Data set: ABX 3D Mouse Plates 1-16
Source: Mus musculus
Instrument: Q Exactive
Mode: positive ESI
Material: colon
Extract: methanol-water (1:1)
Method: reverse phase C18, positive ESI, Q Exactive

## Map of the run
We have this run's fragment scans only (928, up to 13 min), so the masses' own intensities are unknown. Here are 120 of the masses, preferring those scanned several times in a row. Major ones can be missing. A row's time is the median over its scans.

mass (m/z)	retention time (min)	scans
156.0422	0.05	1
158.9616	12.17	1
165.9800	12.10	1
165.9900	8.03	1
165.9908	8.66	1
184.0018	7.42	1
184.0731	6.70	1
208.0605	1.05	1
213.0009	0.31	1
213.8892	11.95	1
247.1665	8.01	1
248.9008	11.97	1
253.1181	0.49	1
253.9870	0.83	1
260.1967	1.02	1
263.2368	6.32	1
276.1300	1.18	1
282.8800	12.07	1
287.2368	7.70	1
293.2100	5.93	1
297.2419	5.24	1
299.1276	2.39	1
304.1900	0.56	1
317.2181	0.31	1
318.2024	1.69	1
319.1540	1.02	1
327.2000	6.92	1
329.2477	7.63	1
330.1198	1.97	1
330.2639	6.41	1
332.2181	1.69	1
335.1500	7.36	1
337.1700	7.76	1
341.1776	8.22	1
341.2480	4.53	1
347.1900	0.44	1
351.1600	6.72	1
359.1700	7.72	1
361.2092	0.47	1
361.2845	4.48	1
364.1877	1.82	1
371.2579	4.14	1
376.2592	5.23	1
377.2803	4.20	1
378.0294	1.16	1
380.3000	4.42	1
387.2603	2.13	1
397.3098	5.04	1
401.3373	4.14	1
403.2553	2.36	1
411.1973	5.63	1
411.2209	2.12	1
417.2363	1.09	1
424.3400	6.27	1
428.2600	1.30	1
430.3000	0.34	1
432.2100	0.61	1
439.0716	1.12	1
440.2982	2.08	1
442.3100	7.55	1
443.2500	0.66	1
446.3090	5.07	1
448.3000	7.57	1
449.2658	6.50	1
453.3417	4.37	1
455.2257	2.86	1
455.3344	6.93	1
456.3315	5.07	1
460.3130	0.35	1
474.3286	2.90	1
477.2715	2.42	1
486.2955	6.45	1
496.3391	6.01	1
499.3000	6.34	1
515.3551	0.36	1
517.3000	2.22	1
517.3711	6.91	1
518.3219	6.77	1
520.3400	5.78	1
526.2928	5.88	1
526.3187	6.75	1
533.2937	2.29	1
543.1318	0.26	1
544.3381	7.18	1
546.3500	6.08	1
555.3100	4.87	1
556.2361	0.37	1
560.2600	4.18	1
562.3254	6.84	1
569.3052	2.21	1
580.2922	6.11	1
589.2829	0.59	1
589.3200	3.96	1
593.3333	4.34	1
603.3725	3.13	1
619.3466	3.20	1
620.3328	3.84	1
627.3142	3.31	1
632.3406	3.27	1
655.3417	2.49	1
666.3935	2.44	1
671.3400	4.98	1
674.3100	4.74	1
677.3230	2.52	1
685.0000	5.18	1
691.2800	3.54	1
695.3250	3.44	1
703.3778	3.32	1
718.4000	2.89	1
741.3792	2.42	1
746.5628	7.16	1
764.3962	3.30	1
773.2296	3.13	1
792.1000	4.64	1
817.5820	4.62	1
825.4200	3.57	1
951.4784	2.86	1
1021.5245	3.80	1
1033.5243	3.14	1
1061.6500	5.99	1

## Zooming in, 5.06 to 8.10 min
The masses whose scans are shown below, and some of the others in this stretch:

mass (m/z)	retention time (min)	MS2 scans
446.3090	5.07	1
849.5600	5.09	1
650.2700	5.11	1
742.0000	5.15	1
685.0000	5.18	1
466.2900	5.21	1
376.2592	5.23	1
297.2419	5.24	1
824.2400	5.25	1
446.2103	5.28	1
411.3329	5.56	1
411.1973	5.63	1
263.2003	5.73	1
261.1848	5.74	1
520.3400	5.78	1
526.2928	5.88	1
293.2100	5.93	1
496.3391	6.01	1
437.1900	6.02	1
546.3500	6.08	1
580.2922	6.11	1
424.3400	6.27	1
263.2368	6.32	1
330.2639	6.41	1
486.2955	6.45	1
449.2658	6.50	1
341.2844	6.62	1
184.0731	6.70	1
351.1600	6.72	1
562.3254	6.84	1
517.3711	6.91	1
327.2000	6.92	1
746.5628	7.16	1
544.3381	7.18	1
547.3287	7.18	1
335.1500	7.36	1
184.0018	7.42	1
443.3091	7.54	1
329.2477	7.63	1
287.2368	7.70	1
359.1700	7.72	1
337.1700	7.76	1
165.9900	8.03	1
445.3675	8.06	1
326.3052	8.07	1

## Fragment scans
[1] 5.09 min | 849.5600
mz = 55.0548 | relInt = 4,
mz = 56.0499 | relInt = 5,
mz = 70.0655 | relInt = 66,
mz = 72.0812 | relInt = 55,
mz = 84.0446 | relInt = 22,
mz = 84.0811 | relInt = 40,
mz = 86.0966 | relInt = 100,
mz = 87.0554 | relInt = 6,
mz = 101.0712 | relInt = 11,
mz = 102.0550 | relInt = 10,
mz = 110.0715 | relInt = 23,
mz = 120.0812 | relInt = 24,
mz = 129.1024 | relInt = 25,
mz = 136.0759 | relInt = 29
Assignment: Fragments with one fitting formula: 136.0759 C8H10NO+, 129.1024 C6H13N2O+, 120.0812 C8H10N+, 110.0715 C5H8N3+, 102.0550 C4H8NO2+, 101.0712 C4H9N2O+, 87.0554 C3H7N2O+, 86.0966 C5H12N+, 84.0811 C5H10N+, 84.0446 C4H6NO+, 72.0812 C4H10N+, 70.0655 C4H8N+, 56.0499 C3H6N+.

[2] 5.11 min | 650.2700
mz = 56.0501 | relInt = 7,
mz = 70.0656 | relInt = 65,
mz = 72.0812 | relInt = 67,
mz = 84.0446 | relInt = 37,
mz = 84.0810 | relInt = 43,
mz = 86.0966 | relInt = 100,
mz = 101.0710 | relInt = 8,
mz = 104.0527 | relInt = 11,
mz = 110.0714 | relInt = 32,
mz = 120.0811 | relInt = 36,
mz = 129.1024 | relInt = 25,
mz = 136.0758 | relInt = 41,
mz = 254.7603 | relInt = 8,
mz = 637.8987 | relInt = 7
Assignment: Fragments with one fitting formula: 136.0758 C8H10NO+, 129.1024 C6H13N2O+, 120.0811 C8H10N+, 110.0714 C5H8N3+, 101.0710 C4H9N2O+, 86.0966 C5H12N+, 84.0810 C5H10N+, 84.0446 C4H6NO+, 72.0812 C4H10N+, 70.0656 C4H8N+, 56.0501 C3H6N+. Tentative formulas, best first: C34H40N3O10+, score 0.09.

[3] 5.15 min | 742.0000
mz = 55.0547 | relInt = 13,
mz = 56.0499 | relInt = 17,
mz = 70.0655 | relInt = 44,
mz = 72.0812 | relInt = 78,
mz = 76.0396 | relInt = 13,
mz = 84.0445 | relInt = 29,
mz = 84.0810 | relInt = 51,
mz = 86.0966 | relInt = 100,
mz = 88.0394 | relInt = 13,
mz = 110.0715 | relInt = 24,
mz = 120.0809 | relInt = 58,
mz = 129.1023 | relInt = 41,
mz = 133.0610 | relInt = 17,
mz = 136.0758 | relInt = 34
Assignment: Fragments with one fitting formula: 136.0758 C8H10NO+, 129.1023 C6H13N2O+, 120.0809 C8H10N+, 110.0715 C5H8N3+, 88.0394 C3H6NO2+, 86.0966 C5H12N+, 84.0810 C5H10N+, 84.0445 C4H6NO+, 76.0396 C2H6NO2+, 72.0812 C4H10N+, 70.0655 C4H8N+, 56.0499 C3H6N+, 55.0547 C4H7+.

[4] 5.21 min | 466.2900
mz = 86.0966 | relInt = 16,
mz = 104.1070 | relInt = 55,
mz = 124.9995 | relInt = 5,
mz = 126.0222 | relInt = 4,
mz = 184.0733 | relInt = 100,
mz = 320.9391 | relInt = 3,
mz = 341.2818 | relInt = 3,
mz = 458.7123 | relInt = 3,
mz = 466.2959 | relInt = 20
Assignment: Level 3: LPC 14:1 | C22H44NO7P | [M+H]+.
Peaks:
- 86.0966 C5H12N+
- 104.1070 C5H14NO+
- 124.9995 C2H6O4P+
- 184.0733 C5H15NO4P+
- 466.2959 C22H45NO7P+ (precursor)

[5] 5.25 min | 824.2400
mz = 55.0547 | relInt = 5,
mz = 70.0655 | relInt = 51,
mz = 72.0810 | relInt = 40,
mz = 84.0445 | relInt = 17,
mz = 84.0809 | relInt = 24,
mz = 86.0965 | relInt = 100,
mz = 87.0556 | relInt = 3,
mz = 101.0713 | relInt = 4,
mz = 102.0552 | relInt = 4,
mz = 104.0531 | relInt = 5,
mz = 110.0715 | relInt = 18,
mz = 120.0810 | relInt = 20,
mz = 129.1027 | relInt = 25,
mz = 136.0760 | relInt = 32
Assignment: Fragments with one fitting formula: 136.0760 C8H10NO+, 129.1027 C6H13N2O+, 120.0810 C8H10N+, 110.0715 C5H8N3+, 86.0965 C5H12N+, 84.0809 C5H10N+, 84.0445 C4H6NO+, 72.0810 C4H10N+, 70.0655 C4H8N+, 55.0547 C4H7+.

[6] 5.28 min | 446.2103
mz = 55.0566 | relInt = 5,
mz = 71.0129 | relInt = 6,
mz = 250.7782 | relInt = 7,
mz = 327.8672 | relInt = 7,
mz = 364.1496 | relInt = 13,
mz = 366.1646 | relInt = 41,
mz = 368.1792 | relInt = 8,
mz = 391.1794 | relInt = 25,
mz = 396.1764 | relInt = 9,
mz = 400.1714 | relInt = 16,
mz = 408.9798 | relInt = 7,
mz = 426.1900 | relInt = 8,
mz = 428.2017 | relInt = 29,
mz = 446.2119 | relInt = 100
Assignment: Precursor loses H2O to 428.2017. Fragments with one fitting formula: 71.0129 C3H3O2+.

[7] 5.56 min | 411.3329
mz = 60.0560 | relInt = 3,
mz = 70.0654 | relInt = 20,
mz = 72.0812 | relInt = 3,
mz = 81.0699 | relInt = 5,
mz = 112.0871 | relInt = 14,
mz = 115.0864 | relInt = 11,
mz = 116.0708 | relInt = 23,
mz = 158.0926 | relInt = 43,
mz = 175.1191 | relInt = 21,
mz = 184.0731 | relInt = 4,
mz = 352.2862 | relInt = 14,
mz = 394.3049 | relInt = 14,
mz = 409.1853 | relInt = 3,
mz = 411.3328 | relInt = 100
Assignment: Level 3: C22H42N4O3 | [M+H]+ | FA 16:1 amide of arginine or isomer.
Peaks:
- 70.0654 C4H8N+
- 72.0812 C4H10N+
- 81.0699 C6H9+
- 112.0871 C5H10N3+
- 115.0864 C5H11N2O+
- 116.0708 C5H10NO2+
- 158.0926 C6H12N3O2+
- 175.1191 C6H15N4O2+
- 352.2862 C21H38NO3+ loss of CH5N3
- 411.3328 C22H43N4O3+ (precursor)

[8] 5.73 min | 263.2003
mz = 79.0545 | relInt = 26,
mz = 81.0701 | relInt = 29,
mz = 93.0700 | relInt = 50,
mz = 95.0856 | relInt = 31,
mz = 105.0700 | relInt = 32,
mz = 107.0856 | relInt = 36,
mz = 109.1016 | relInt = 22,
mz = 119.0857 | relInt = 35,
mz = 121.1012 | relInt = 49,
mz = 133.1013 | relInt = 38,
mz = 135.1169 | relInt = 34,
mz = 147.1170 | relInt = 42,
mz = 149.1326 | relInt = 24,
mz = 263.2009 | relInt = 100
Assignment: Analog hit: FA 20:4 | [M+H]+ | delta -42.0470 | -C3H6. Formula C17H26O2, [M+H]+. Reads as C3H6 fewer (shorter chain). The link is tentative.
Peaks:
- 79.0545 C6H7+
- 81.0701 C6H9+
- 93.0700 C7H9+
- 95.0856 C7H11+
- 105.0700 C8H9+
- 107.0856 C8H11+
- 109.1016 C8H13+
- 119.0857 C9H11+
- 121.1012 C9H13+
- 133.1013 C10H13+
- 135.1169 C10H15+
- 147.1170 C11H15+
- 149.1326 C11H17+
- 263.2009 C17H27O2+ (precursor)

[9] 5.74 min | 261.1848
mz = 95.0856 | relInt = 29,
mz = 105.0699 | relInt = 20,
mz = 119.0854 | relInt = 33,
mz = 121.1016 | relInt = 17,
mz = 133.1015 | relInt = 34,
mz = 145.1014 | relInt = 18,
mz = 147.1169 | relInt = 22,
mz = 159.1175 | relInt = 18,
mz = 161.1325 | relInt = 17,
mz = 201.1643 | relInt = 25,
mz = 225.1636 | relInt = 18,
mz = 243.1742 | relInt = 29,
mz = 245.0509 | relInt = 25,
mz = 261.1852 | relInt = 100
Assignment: The ion is C17H25O2+.
Peaks:
- 95.0856 C7H11+
- 105.0699 C8H9+
- 119.0854 C9H11+
- 121.1016 C9H13+
- 133.1015 C10H13+
- 145.1014 C11H13+
- 147.1169 C11H15+
- 159.1175 C12H15+
- 161.1325 C12H17+
- 201.1643 C15H21+ loss of C2H4O2
- 225.1636 C17H21+ loss of 2 H2O
- 243.1742 C17H23O+ loss of H2O
- 261.1852 C17H25O2+ (precursor)

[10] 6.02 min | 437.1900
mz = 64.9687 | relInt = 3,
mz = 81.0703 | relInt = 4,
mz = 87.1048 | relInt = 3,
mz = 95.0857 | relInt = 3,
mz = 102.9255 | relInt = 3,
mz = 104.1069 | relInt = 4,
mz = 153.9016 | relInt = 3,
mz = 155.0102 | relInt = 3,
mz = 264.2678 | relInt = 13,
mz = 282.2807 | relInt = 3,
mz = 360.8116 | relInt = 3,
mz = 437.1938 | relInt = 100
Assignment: Fragments with one fitting formula: 104.1069 C5H14NO+, 95.0857 C7H11+, 81.0703 C6H9+.

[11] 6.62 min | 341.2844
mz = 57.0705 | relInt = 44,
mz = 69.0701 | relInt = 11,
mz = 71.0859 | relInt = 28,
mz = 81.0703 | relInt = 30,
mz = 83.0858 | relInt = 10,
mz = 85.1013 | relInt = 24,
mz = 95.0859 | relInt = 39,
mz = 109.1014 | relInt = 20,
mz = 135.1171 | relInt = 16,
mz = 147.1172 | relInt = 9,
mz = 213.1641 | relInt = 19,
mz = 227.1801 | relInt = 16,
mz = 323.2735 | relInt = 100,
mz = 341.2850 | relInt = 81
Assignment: The ion is C24H37O+.
Peaks:
- 57.0705 C4H9+
- 69.0701 C5H9+
- 71.0859 C5H11+
- 81.0703 C6H9+
- 83.0858 C6H11+
- 85.1013 C6H13+
- 95.0859 C7H11+
- 109.1014 C8H13+
- 135.1171 C10H15+
- 147.1172 C11H15+
- 213.1641 C16H21+
- 227.1801 C17H23+
- 323.2735 C24H35+ loss of H2O
- 341.2850 C24H37O+ (precursor)

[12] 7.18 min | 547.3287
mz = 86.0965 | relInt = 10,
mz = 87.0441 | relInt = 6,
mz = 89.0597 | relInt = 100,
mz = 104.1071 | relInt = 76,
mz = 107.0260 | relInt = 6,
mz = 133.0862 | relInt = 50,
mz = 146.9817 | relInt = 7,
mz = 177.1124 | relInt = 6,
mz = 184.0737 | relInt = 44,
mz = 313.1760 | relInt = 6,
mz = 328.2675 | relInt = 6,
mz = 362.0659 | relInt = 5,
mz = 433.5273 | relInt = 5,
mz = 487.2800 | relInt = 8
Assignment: Fragments with one fitting formula: 133.0862 C6H13O3+, 104.1071 C5H14NO+, 89.0597 C4H9O2+, 87.0441 C4H7O2+, 86.0965 C5H12N+.

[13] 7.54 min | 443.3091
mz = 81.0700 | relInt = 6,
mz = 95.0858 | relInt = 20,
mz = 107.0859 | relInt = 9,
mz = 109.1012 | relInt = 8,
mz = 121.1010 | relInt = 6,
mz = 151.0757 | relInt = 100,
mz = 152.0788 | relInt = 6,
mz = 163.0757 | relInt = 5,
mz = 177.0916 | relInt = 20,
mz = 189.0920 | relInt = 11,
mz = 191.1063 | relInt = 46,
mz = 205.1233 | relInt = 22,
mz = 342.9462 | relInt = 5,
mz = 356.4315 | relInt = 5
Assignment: Fragments with one fitting formula: 121.1010 C9H13+, 109.1012 C8H13+, 107.0859 C8H11+, 95.0858 C7H11+, 81.0700 C6H9+.

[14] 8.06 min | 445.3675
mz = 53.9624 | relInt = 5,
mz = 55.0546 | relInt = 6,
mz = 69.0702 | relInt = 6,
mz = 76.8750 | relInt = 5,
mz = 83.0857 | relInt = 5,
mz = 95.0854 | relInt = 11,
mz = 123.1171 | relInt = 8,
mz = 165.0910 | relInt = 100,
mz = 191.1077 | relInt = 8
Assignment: The ion is C29H49O3+. Likely class: Prenol lipids.
Peaks:
- 55.0546 C4H7+
- 69.0702 C5H9+
- 83.0857 C6H11+
- 95.0854 C7H11+
- 123.1171 C9H15+
- 165.0910 C10H13O2+
- 191.1077 C12H15O2+

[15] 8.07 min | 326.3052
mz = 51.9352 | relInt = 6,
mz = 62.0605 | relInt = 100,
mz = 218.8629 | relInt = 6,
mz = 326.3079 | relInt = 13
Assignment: Likely the lipid NAE 18:1 (C20H39NO2, [M+H]+).
Peaks:
- 62.0605 C2H8NO+
- 326.3079 C20H40NO2+ (precursor)

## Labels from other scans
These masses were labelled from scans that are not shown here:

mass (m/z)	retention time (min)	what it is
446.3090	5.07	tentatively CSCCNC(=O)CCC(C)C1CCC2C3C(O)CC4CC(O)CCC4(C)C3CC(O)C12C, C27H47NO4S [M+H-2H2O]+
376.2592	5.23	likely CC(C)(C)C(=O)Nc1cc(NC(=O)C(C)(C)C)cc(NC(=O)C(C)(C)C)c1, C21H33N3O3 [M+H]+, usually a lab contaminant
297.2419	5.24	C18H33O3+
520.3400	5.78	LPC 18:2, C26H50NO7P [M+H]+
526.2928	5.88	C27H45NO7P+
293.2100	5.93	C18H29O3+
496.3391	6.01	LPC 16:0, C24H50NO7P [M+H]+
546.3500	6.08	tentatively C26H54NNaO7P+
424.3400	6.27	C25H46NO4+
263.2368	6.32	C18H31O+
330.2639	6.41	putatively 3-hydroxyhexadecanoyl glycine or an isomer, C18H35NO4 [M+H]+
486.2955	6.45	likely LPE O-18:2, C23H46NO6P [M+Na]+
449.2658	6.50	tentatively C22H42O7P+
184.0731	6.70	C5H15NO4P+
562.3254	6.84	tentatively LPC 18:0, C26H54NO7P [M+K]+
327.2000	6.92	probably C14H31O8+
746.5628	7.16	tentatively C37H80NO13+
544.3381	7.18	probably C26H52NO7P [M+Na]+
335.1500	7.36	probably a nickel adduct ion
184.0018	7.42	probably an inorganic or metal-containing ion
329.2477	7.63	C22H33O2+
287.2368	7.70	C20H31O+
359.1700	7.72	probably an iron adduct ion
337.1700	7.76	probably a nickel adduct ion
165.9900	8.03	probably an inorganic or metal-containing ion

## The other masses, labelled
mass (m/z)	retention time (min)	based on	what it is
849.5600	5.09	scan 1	unlabelled
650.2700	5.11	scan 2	unlabelled
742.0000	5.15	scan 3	unlabelled
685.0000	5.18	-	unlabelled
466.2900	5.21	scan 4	LPC 14:1, C22H44NO7P [M+H]+
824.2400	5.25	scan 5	unlabelled
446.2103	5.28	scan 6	unlabelled
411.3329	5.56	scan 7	tentatively FA 16:1 amide of arginine or an isomer, C22H42N4O3 [M+H]+
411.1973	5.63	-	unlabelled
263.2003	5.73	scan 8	probably C17H26O2 [M+H]+
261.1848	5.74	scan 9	C17H25O2+
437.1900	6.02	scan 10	unlabelled
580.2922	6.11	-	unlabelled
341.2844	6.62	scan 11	C24H37O+
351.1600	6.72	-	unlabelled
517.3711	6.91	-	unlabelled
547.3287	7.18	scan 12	unlabelled
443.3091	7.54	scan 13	unlabelled
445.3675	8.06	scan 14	C29H49O3+
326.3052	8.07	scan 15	likely NAE 18:1, C20H39NO2 [M+H]+